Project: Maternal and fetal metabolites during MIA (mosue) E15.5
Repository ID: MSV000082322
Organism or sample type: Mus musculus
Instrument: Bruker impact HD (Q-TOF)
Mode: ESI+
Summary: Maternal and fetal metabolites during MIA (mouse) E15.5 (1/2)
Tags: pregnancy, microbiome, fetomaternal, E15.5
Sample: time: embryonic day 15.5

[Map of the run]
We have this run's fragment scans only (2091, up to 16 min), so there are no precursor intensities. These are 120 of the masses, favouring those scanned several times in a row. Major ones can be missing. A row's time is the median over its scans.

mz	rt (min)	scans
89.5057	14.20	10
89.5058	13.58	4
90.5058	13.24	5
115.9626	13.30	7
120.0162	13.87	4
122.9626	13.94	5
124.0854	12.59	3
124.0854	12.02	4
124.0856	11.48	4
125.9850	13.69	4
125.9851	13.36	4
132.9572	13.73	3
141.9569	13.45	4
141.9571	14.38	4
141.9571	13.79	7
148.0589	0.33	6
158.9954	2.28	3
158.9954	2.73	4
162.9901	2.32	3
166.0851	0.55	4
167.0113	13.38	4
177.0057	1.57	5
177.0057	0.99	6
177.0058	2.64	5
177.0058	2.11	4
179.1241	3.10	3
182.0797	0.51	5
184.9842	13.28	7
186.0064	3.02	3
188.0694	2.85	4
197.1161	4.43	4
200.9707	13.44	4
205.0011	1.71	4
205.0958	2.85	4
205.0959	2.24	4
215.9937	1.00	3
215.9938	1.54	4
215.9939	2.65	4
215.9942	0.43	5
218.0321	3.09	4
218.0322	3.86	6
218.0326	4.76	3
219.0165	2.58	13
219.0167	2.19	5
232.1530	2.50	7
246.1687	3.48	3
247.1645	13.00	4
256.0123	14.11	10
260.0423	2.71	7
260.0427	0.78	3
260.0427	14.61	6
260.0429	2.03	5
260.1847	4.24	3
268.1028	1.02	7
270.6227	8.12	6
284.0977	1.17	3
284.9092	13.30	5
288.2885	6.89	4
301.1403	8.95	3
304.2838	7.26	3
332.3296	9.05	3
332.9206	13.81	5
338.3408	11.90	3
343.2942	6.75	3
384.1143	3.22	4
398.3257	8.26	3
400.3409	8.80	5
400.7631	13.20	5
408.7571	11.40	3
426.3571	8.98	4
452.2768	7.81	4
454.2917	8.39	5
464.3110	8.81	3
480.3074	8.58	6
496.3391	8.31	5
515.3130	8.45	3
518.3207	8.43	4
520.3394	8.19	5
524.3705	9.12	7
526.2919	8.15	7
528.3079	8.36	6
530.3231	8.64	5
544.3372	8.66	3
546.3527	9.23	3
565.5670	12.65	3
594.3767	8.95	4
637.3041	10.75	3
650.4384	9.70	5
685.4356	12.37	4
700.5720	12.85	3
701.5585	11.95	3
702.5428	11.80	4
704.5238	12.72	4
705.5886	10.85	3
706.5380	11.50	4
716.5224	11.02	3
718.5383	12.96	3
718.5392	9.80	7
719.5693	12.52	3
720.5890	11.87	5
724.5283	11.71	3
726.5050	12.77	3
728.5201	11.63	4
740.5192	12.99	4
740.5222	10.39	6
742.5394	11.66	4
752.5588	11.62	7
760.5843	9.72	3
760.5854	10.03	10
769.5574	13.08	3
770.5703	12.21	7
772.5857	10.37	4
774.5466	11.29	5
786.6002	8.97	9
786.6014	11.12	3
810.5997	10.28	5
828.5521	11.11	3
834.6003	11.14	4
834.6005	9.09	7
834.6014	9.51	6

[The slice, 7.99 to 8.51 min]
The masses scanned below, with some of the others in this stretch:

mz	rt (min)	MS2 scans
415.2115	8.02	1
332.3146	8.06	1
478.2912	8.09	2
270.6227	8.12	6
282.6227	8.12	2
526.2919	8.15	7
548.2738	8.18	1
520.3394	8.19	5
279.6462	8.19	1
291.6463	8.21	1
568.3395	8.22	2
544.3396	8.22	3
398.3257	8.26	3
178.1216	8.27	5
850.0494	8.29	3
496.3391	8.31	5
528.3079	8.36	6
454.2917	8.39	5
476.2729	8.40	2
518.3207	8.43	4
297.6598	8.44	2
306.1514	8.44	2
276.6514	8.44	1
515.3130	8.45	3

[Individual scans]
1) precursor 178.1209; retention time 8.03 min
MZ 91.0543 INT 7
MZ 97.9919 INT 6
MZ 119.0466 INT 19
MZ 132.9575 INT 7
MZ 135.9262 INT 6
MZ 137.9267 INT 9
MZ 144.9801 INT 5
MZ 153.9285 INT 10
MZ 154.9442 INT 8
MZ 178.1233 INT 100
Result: Neutral losses: C3H9N to 119.0466.

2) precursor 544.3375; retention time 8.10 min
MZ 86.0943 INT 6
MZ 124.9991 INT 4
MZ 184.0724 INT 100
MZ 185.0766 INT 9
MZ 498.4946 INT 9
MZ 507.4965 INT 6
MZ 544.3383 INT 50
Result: Likely formula C28H50NO7P ([M+H]+, ion C28H51NO7P+). This scan alone may not settle the call.
Assigned peaks: 544.3383 C28H51NO7P+ precursor; 184.0724 C5H15NO4P+; 124.9991 C2H6O4P+

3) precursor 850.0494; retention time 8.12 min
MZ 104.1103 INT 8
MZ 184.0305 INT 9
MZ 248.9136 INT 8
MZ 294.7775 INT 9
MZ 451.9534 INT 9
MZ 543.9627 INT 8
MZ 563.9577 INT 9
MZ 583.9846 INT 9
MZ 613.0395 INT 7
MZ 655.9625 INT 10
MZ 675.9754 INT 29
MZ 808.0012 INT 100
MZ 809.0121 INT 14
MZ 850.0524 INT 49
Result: Neutral losses: C3H6 to 808.0012.

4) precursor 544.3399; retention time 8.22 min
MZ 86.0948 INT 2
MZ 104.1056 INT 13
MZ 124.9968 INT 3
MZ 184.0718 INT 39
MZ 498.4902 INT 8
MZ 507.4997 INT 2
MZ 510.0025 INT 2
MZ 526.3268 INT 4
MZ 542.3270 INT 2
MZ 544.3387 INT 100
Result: Fragments are those of a lysophosphatidylcholine. Mass fits LPC 20:4, C28H50NO7P, as [M+H]+. Double-bond position and branching are not determined.
Assigned peaks: 544.3387 C28H51NO7P+ precursor; 526.3268 C28H49NO6P+ (H2O lost); 184.0718 C5H15NO4P+; 104.1056 C5H14NO+; 86.0948 C5H12N+

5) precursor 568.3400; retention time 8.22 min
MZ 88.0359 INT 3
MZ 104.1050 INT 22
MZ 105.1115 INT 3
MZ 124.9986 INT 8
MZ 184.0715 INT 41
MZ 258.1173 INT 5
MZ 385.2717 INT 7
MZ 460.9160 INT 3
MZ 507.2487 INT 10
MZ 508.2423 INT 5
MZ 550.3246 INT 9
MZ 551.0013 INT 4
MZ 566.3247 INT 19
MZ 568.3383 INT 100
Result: Lipid: LPC 22:6 (C30H50NO7P, [M+H]+). Double-bond position and branching are not determined.
Assigned peaks: 568.3383 C30H51NO7P+ precursor; 550.3246 C30H49NO6P+ (H2O lost); 184.0715 C5H15NO4P+; 124.9986 C2H6O4P+; 104.1050 C5H14NO+

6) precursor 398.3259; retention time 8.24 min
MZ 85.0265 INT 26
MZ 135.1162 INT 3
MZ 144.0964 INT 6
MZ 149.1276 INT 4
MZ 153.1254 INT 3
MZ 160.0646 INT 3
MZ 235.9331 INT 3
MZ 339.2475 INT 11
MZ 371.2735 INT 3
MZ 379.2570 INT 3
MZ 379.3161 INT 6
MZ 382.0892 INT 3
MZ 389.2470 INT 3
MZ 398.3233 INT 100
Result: Composition C23H44NO4+; not identified further. Likely class: Fatty Acyls.
Assigned peaks: 398.3233 C23H44NO4+ precursor; 339.2475 C20H35O4+ (C3H9N lost); 153.1254 C10H17O+; 135.1162 C10H15+; 85.0265 C4H5O2+

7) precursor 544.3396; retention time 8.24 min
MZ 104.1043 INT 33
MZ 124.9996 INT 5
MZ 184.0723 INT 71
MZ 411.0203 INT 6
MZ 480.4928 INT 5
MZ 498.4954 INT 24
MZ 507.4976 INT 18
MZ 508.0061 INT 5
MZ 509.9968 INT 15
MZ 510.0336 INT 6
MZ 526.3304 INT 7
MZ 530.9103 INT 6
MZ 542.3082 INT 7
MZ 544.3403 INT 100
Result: Likely formula C28H50NO7P ([M+H]+, ion C28H51NO7P+).

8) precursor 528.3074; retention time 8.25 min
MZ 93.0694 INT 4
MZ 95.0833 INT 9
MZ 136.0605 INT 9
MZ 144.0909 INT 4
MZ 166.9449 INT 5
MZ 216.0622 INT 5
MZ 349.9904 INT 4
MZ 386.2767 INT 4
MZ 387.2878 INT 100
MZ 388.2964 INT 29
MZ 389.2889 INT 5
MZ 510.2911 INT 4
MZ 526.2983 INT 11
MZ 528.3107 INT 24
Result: Level 3: LPE 22:5 | C27H46NO7P | [M+H]+. The chain is known only by its carbons and double bonds.
Assigned peaks: 528.3107 C27H47NO7P+ precursor; 510.2911 C27H45NO6P+ (H2O lost); 388.2964 C21H43NO3P+; 387.2878 C25H39O3+; 386.2767 C21H41NO3P+; 136.0605 C4H10NO4+; 93.0694 C7H9+

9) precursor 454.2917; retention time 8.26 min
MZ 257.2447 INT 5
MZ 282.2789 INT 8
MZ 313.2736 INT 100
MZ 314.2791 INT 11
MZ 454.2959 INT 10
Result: Level 3: LPE 16:0 | C21H44NO7P | [M+H]+. The spectrum gives chain length, not branching or attachment site.
Assigned peaks: 313.2736 C19H37O3+; 282.2789 C18H36NO+; 257.2447 C16H33O2+

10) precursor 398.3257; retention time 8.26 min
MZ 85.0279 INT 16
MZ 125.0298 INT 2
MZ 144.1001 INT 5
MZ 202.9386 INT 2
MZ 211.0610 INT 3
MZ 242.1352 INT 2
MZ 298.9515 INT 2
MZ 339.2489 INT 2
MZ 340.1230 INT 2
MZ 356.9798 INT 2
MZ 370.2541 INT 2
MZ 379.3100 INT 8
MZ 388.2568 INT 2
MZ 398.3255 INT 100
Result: CAR 16:1, C23H43NO4, [M+H]+; acylcarnitine by its class-specific fragments.
Assigned peaks: 398.3255 C23H44NO4+ precursor; 339.2489 C20H35O4+ (C3H9N lost); 242.1352 C12H20NO4+; 144.1001 C7H14NO2+; 85.0279 C4H5O2+

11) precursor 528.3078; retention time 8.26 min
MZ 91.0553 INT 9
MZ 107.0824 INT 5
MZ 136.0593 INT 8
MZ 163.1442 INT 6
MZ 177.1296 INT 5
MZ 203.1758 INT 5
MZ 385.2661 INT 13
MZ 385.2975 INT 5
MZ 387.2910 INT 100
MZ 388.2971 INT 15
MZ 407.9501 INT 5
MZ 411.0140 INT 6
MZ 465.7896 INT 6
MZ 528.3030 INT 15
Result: Level 3: LPE 22:5 | C27H46NO7P | [M+H]+.
Assigned peaks: 528.3030 C27H47NO7P+ precursor; 136.0593 C4H10NO4+

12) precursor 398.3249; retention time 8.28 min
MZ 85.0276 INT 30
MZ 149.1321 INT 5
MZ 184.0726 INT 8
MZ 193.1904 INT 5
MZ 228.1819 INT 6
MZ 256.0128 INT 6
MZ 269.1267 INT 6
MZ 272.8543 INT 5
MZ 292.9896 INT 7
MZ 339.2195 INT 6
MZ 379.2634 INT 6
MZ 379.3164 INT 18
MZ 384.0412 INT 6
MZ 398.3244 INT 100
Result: Ion formula probably C23H44NO4+.

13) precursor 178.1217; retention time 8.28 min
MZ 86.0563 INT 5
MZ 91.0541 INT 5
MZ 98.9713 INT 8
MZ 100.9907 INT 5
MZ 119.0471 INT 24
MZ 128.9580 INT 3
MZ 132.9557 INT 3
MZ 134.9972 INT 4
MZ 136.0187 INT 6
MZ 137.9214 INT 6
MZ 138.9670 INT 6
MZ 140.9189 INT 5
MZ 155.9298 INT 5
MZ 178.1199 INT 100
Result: Ion formula probably C11H16NO+.

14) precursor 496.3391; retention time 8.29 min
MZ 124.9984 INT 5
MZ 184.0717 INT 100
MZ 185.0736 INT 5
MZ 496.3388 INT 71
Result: Composition C24H51NO7P+; not identified further. Likely class: Glycerophospholipids.
Assigned peaks: 496.3388 C24H51NO7P+ precursor; 184.0717 C5H15NO4P+; 124.9984 C2H6O4P+

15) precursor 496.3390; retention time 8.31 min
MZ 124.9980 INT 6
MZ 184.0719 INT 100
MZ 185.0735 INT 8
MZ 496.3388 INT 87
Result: Composition C24H51NO7P+; not identified further. Likely class: Glycerophospholipids.
Assigned peaks: 496.3388 C24H51NO7P+ precursor; 184.0719 C5H15NO4P+; 124.9980 C2H6O4P+

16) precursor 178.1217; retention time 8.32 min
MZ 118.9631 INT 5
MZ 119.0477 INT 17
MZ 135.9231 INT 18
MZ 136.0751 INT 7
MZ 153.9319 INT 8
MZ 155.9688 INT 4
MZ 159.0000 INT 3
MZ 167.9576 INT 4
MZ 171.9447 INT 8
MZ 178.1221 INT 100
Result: Composition C11H16NO+; not identified further. This scan alone may not settle the call.

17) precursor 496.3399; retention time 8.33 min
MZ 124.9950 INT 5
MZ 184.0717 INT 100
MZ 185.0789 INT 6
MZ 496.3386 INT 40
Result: Composition C24H51NO7P+; not identified further. Likely class: Glycerophospholipids. This scan alone may not settle the call.
Assigned peaks: 496.3386 C24H51NO7P+ precursor; 185.0789 C9H13O4+; 184.0717 C5H15NO4P+

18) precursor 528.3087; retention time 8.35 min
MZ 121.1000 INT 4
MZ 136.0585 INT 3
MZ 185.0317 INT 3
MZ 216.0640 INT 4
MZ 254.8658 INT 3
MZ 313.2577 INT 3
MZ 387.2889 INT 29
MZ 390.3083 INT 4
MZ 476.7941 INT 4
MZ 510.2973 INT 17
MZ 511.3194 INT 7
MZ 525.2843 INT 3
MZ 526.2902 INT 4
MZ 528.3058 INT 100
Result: Lipid: LPE 22:5 (C27H46NO7P, [M+H]+). The chain is known only by its carbons and double bonds.
Assigned peaks: 528.3058 C27H47NO7P+ precursor; 510.2973 C27H45NO6P+ (H2O lost); 387.2889 C25H39O3+; 216.0640 C12H10NO3+; 136.0585 C4H10NO4+; 121.1000 C9H13+

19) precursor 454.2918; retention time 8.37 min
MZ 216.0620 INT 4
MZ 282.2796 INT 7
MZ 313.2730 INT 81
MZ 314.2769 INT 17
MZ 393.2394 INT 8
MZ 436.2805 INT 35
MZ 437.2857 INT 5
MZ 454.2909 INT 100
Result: lysophosphatidylethanolamine; LPE 16:0; C21H44NO7P; [M+H]+. Branching and the place of the chain on the backbone are not determined.
Assigned peaks: 454.2909 C21H45NO7P+ precursor; 436.2805 C21H43NO6P+ (H2O lost); 393.2394 C19H38O6P+ (C2H7NO lost); 313.2730 C19H37O3+; 282.2796 C18H36NO+; 216.0620 C5H15NO6P+

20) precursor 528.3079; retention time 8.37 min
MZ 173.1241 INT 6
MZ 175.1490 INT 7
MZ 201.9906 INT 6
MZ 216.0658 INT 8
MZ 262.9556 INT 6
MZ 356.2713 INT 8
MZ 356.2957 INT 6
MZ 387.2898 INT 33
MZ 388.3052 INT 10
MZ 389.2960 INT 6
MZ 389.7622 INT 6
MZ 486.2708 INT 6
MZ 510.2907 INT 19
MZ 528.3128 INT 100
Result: Fragments are those of a lysophosphatidylethanolamine. Mass fits LPE 22:5, C27H46NO7P, as [M+H]+.
Assigned peaks: 510.2907 C27H45NO6P+ (H2O lost); 387.2898 C25H39O3+; 216.0658 C12H10NO3+

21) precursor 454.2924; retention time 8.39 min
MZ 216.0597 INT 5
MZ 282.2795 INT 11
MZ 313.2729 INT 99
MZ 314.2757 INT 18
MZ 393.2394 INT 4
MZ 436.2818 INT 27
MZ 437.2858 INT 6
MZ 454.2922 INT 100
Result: LPE 16:0, C21H44NO7P, [M+H]+; lysophosphatidylethanolamine by its class-specific fragments.
Assigned peaks: 454.2922 C21H45NO7P+ precursor; 436.2818 C21H43NO6P+ (H2O lost); 393.2394 C19H38O6P+ (C2H7NO lost); 313.2729 C19H37O3+; 282.2795 C18H36NO+; 216.0597 C5H15NO6P+

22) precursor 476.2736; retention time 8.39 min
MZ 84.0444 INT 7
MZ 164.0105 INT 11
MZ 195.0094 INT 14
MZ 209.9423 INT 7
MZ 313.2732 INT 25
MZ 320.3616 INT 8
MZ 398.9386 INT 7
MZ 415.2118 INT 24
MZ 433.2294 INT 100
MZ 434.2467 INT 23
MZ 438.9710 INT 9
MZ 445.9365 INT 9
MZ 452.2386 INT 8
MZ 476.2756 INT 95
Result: Comes out with scan 9, and the two masses fit one molecule, C21H44NO7P, as [M+H]+ there and [M+Na]+ here. A weak lead: LPE 16:0, C21H44NO7P, [M+Na]+.
Assigned peaks: 476.2756 C21H44NNaO7P+ precursor; 433.2294 C19H39NaO7P+ (C2H5N lost); 313.2732 C19H37O3+; 84.0444 C4H6NO+

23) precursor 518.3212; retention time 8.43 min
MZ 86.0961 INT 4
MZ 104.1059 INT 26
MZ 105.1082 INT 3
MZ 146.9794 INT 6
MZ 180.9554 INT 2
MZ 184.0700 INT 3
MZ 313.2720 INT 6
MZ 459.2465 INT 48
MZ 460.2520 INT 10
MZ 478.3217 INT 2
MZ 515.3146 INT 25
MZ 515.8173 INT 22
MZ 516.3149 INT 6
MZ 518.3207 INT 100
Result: Probably LPC 16:0, C24H50NO7P, as [M+Na]+.
Assigned peaks: 518.3207 C24H50NNaO7P+ precursor; 459.2465 C21H41NaO7P+ (C3H9N lost); 313.2720 C19H37O3+; 146.9794 C2H5NaO4P+; 104.1059 C5H14NO+; 86.0961 C5H12N+

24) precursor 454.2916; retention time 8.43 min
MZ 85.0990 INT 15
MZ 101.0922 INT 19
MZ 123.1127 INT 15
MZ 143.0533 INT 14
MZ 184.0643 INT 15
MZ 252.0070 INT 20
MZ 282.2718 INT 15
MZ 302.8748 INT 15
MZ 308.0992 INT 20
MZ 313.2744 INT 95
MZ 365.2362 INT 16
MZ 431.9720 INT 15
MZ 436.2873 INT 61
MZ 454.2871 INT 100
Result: [M+H]+ of LPE 16:0, C21H44NO7P (rule-based lipid annotation).
Assigned peaks: 454.2871 C21H45NO7P+ precursor; 313.2744 C19H37O3+

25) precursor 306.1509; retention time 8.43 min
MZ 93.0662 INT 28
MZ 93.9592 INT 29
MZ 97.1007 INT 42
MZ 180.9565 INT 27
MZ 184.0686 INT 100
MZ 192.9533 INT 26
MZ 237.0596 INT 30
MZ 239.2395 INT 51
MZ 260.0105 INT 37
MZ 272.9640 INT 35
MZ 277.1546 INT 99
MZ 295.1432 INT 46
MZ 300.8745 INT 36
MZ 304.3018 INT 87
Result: Unknown.

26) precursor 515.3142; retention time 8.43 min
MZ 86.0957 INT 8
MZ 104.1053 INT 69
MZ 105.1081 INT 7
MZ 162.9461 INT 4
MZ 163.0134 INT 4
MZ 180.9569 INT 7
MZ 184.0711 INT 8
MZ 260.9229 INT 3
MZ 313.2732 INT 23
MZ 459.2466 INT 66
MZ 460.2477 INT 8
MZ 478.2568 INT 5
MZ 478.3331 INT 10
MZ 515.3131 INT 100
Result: Neutral losses: C4H8 to 459.2466. Formula candidates: C26H47N2O6S+ 0.13.

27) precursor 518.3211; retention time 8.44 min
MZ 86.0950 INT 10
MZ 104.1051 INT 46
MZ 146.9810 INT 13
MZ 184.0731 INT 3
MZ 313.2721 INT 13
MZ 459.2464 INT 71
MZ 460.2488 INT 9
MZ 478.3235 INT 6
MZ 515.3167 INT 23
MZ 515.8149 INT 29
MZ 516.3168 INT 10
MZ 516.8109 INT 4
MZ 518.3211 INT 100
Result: Probably LPC 16:0, C24H50NO7P, as [M+Na]+.
Assigned peaks: 518.3211 C24H50NNaO7P+ precursor; 459.2464 C21H41NaO7P+ (C3H9N lost); 313.2721 C19H37O3+; 146.9810 C2H5NaO4P+; 104.1051 C5H14NO+; 86.0950 C5H12N+

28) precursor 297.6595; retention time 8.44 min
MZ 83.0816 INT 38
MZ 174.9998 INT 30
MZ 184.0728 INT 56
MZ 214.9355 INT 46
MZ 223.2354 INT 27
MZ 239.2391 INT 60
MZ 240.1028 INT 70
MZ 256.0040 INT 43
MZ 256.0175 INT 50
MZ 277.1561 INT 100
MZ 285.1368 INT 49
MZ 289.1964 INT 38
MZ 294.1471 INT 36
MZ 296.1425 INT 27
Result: No annotation.

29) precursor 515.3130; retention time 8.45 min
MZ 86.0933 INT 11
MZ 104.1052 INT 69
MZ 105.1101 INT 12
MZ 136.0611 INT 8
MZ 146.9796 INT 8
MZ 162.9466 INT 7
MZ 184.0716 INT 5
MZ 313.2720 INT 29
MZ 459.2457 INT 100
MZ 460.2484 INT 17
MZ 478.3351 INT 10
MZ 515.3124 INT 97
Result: Neutral losses: C4H8 to 459.2457.

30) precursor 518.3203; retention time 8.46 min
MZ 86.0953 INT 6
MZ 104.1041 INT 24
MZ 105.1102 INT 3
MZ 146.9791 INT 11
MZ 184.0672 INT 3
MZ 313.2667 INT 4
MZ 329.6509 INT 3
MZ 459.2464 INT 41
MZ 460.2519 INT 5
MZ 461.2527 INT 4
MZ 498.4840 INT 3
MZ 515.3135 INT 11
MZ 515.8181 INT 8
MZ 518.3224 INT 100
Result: A weak lead: LPC 16:0, C24H50NO7P, [M+Na]+.

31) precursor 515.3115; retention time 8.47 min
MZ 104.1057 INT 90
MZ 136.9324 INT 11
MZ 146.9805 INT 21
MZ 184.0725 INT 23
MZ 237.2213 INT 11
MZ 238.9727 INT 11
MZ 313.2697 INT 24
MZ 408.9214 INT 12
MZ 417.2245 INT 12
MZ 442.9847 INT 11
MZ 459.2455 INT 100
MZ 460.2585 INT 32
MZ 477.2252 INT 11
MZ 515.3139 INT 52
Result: Neutral losses: C4H8 to 459.2455.

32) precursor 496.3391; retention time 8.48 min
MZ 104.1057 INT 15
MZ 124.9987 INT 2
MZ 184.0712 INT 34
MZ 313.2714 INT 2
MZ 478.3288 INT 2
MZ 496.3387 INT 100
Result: Fragments are those of a lysophosphatidylcholine. Mass fits LPC 16:0, C24H50NO7P, as [M+H]+. The spectrum gives chain length, not branching or attachment site.
Assigned peaks: 496.3387 C24H51NO7P+ precursor; 478.3288 C24H49NO6P+ (H2O lost); 313.2714 C19H37O3+; 184.0712 C5H15NO4P+; 124.9987 C2H6O4P+; 104.1057 C5H14NO+

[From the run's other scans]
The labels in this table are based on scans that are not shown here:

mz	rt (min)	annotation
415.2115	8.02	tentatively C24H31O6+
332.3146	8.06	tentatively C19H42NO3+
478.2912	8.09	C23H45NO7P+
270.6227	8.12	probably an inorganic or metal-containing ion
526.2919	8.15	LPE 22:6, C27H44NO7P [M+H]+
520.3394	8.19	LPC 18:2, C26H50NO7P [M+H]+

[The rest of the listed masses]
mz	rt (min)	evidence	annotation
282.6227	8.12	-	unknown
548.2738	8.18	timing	probably [M+Na]+ of the molecule that gives 526.2919 (LPE 22:6)
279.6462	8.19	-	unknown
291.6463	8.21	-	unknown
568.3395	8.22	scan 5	LPC 22:6, C30H50NO7P [M+H]+
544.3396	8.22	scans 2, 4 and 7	LPC 20:4, C28H50NO7P [M+H]+
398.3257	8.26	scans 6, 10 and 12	CAR 16:1, C23H43NO4 [M+H]+
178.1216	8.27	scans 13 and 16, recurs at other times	tentatively C11H16NO+ (perhaps background, or a peak's tail)
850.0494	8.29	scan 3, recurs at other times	unknown (perhaps background, or a peak's tail)
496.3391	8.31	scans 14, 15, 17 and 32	LPC 16:0, C24H50NO7P [M+H]+
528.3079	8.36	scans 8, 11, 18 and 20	LPE 22:5, C27H46NO7P [M+H]+
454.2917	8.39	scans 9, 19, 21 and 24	LPE 16:0, C21H44NO7P [M+H]+
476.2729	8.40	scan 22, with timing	probably [M+Na]+ of the molecule that gives 454.2917 (LPE 16:0)
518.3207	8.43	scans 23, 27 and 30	likely LPC 16:0, C24H50NO7P [M+Na]+
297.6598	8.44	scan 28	unknown
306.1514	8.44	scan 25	unknown
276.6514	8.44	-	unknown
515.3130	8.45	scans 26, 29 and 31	unknown

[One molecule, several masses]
- At 8.15 min, 2 masses probably come from one molecule, LPE 22:6 (C27H44NO7P): 526.2919 [M+H]+ and 548.2738 [M+Na]+.
- At 8.39 min, 2 masses probably come from one molecule, LPE 16:0 (C21H44NO7P): 454.2917 [M+H]+ and 476.2729 [M+Na]+.